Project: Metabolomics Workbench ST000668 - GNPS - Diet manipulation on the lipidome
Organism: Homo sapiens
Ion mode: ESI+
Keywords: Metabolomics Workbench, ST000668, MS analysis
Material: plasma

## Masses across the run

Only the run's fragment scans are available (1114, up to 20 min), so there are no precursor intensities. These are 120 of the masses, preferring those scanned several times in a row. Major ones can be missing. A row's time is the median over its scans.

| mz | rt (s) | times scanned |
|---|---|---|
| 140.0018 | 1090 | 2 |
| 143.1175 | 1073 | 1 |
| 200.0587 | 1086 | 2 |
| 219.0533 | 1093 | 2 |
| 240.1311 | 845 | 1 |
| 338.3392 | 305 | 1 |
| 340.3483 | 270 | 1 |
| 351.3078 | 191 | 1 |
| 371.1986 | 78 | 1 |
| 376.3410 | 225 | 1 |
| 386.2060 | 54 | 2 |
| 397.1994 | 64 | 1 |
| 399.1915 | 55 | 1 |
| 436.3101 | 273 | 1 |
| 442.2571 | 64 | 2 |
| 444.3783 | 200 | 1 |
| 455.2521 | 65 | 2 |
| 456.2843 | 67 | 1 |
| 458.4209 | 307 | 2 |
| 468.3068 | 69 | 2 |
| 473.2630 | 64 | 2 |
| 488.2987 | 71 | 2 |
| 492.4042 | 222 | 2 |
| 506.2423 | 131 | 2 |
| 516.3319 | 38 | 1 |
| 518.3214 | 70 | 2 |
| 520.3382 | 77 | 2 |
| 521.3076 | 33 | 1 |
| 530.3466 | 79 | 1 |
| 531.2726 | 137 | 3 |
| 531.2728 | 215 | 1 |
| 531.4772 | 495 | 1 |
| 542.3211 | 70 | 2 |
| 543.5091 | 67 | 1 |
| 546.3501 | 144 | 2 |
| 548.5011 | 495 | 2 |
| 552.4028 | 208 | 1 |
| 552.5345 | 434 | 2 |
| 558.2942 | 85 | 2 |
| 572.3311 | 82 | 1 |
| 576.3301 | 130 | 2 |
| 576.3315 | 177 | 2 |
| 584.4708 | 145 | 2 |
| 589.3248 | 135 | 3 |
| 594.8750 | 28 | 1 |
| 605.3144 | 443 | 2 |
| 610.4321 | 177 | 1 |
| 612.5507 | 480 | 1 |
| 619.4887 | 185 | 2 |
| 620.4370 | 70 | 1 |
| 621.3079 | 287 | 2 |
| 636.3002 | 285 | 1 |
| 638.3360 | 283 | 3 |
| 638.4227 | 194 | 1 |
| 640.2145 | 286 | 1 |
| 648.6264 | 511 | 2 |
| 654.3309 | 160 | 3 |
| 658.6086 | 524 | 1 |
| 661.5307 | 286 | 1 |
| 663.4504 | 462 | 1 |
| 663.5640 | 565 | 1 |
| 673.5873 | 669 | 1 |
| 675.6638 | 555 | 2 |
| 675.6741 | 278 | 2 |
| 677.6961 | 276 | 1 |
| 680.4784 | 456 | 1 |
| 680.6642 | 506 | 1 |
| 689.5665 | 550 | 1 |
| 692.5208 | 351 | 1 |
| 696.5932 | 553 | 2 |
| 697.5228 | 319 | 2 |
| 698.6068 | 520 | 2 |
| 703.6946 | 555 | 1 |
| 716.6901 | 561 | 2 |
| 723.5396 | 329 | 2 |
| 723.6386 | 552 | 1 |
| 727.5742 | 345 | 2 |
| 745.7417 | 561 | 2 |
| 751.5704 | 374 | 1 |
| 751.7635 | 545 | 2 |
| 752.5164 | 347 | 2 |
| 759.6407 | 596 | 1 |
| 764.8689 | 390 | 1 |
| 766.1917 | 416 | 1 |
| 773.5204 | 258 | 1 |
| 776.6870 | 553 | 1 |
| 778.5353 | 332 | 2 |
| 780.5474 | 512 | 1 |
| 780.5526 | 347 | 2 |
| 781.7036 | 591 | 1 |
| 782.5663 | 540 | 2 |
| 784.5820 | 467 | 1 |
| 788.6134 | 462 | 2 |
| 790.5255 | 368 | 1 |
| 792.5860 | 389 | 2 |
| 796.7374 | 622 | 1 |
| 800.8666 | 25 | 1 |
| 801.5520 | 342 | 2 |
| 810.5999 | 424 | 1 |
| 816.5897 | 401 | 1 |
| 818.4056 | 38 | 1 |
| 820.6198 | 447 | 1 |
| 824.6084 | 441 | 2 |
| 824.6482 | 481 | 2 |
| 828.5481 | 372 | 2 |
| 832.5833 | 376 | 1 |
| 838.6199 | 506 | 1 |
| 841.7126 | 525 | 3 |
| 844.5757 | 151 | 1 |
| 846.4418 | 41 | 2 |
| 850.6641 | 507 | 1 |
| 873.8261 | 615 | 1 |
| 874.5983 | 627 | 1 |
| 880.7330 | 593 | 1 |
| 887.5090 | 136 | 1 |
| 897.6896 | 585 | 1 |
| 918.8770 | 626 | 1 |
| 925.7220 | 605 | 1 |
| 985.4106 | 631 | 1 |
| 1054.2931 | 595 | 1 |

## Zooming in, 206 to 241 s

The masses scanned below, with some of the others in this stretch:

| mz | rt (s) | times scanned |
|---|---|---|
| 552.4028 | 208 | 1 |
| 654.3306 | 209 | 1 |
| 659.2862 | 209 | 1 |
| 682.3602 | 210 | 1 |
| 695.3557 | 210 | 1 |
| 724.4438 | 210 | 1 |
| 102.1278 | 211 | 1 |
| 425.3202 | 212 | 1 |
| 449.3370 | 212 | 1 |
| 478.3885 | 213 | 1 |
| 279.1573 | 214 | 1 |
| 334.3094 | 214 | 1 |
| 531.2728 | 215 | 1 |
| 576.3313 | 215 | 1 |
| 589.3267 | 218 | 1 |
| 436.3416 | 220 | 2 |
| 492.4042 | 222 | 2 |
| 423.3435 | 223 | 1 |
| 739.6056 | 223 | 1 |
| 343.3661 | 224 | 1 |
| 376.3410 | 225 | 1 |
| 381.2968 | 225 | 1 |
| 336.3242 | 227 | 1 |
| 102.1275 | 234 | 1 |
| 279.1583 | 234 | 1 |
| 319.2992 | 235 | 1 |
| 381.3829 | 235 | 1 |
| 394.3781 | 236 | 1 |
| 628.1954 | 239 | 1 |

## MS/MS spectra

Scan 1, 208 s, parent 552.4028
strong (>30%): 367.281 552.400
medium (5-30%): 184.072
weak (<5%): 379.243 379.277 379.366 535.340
Ion formula probably C28H59NO7P+. This scan alone may not settle the call.

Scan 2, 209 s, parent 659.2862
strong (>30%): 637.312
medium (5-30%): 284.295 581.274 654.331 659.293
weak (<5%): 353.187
Ion formula probably C33H50NaO8P2+. Some main peaks are unassigned, so the spectrum may be mixed.

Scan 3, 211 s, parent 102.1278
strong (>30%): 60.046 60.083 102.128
Ion formula probably C6H16N+. Some main peaks are unassigned, so the spectrum may be mixed.

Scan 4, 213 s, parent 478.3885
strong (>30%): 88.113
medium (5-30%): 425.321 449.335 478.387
Ion formula probably C29H52NO4+. This scan alone may not settle the call.

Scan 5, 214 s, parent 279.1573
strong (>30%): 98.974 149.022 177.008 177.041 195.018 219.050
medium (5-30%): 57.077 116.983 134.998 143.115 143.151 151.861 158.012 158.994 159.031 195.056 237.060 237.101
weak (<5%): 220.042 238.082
C16H23O4+; most likely C16H22O4 as [M+H]+. No structure assigned. Some main peaks are unassigned, so the spectrum may be mixed.

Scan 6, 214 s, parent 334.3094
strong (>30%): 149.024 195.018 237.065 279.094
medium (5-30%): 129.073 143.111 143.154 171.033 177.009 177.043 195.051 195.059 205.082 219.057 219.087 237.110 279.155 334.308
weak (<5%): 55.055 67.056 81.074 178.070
Composition C22H40NO+; not identified further. This scan alone may not settle the call. Some main peaks are unassigned, so the spectrum may be mixed.

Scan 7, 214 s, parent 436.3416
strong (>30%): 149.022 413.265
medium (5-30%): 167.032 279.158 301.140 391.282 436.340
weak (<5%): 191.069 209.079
Neutral losses: C2H7N to 391.282. Composition C26H46NO4+; not identified further. This scan alone may not settle the call. Some main peaks are unassigned, so the spectrum may be mixed.

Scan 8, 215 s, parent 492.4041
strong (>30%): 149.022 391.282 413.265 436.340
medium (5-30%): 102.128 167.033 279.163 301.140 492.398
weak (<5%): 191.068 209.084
Neutral losses: C4H8 to 436.340. Ion formula probably C30H54NO4+. This scan alone may not settle the call.

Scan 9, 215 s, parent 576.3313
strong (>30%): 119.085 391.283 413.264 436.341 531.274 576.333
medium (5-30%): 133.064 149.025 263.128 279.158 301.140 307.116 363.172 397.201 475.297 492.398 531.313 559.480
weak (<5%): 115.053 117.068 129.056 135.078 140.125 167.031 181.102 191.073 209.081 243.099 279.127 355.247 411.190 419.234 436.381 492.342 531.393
Neutral losses: C2H7N to 531.274. Small ions: 119.085 C9H11+.

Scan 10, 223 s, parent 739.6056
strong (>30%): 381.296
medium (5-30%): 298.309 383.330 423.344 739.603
Probably MG 18:0, C21H42O4, as [2M+Na]+. This ion alone may not settle the call.

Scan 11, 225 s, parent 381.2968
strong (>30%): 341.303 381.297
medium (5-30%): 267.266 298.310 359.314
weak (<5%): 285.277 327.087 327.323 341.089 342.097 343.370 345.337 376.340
Comes out with scan 10, and together they fit one molecule, C21H42O4, as [2M+Na]+ there and [M+Na]+ here. Probably MG 18:0, C21H42O4, as [M+Na]+. This ion alone may not settle the call.

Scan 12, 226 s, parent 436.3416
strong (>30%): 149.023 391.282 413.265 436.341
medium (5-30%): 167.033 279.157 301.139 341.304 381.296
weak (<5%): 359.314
Neutral losses: C2H7N to 391.282. Composition C26H46NO4+; not identified further. This scan alone may not settle the call.

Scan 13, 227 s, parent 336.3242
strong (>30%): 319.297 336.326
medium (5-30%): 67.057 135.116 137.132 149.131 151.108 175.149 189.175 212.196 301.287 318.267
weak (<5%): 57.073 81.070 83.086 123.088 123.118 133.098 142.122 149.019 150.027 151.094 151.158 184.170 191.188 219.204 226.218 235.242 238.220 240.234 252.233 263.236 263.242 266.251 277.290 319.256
Neutral losses: NH3 to 319.297, H2O + NH3 to 301.287. Fragments: 319.297 C22H39O+, 301.287 C22H37+, 135.116 C10H15+. Ion formula probably C22H42NO+.

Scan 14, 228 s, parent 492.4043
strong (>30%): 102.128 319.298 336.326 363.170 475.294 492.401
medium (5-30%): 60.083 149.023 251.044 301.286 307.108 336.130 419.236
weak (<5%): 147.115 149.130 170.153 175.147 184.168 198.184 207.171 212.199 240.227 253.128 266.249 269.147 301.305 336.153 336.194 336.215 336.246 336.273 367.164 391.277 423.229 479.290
Ion formula probably C30H54NO4+. This scan alone may not settle the call.

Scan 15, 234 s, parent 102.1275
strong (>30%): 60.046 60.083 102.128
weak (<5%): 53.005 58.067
Ion formula probably C6H16N+. Some main peaks are unassigned, so the spectrum may be mixed.

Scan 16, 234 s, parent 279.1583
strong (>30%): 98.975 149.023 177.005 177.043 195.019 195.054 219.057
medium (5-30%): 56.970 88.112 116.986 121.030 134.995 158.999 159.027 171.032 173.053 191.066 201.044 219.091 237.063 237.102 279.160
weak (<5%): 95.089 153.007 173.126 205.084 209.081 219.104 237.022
Assigned ions: 209.081 C11H13O4+, 149.023 C8H5O3+. C16H23O4+; most likely C16H22O4 as [M+H]+. No structure assigned. Some main peaks are unassigned, so the spectrum may be mixed.

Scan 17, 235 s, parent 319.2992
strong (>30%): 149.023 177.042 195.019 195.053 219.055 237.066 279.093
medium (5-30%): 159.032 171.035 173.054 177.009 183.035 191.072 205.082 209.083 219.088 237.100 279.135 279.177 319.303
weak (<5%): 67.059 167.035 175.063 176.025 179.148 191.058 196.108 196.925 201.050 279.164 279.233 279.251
Ion formula probably C22H39O+. This ion alone may not settle the call. Some main peaks are unassigned, so the spectrum may be mixed.

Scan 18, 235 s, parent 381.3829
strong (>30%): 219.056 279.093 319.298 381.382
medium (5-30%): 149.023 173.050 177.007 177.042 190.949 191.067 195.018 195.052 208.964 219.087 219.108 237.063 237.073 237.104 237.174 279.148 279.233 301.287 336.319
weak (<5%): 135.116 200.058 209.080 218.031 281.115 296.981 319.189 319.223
Composition C24H49N2O+; not identified further. This scan alone may not settle the call. Some main peaks are unassigned, so the spectrum may be mixed.

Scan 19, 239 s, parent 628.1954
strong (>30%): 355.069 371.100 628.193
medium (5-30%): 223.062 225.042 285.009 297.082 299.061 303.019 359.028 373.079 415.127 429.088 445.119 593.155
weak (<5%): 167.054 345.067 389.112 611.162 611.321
Likely siloxane background ion.

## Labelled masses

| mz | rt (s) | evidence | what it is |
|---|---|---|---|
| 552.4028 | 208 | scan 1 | tentatively C28H59NO7P+ |
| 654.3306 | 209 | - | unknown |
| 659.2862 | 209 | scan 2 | tentatively C33H50NaO8P2+ (the spectrum may be mixed) |
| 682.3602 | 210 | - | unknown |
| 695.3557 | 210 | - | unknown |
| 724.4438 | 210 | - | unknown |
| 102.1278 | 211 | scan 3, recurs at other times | tentatively C6H16N+ (the spectrum may be mixed) (perhaps background, or a peak's tail) |
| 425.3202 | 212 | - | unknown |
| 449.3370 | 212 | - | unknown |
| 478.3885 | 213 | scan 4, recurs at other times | tentatively C29H52NO4+ (perhaps background, or a peak's tail) |
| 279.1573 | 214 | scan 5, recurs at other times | probably C16H22O4 [M+H]+ (the spectrum may be mixed) (perhaps background, or a peak's tail) |
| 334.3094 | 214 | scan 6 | probably C22H40NO+ (the spectrum may be mixed) |
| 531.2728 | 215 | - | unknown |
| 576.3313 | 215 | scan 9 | unknown |
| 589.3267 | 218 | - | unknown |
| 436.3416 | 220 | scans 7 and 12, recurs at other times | probably C26H46NO4+ (the spectrum may be mixed) (perhaps background, or a peak's tail) |
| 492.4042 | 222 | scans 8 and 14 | tentatively C30H54NO4+ |
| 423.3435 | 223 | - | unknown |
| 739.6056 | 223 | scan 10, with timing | probably [2M+Na]+ of the molecule that gives 381.2968 (likely MG 18:0) |
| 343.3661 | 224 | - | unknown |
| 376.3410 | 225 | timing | probably [M+NH4]+ of the molecule that gives 381.2968 (likely MG 18:0) |
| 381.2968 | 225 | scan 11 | likely MG 18:0, C21H42O4 [M+Na]+ |
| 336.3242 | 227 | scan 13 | tentatively C22H42NO+ |
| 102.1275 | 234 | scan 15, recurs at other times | tentatively C6H16N+ (the spectrum may be mixed) (perhaps background, or a peak's tail) |
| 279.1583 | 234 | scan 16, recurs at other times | probably C16H22O4 [M+H]+ (the spectrum may be mixed) (perhaps background, or a peak's tail) |
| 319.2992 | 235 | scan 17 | tentatively C22H39O+ (the spectrum may be mixed) |
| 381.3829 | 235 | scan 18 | probably C24H49N2O+ (the spectrum may be mixed) |
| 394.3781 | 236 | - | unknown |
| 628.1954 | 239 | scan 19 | probably a siloxane background ion |

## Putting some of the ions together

- At 225 s, 3 masses probably come from one molecule, likely MG 18:0 (C21H42O4): 381.2968 [M+Na]+, 376.3410 [M+NH4]+ and 739.6056 [2M+Na]+.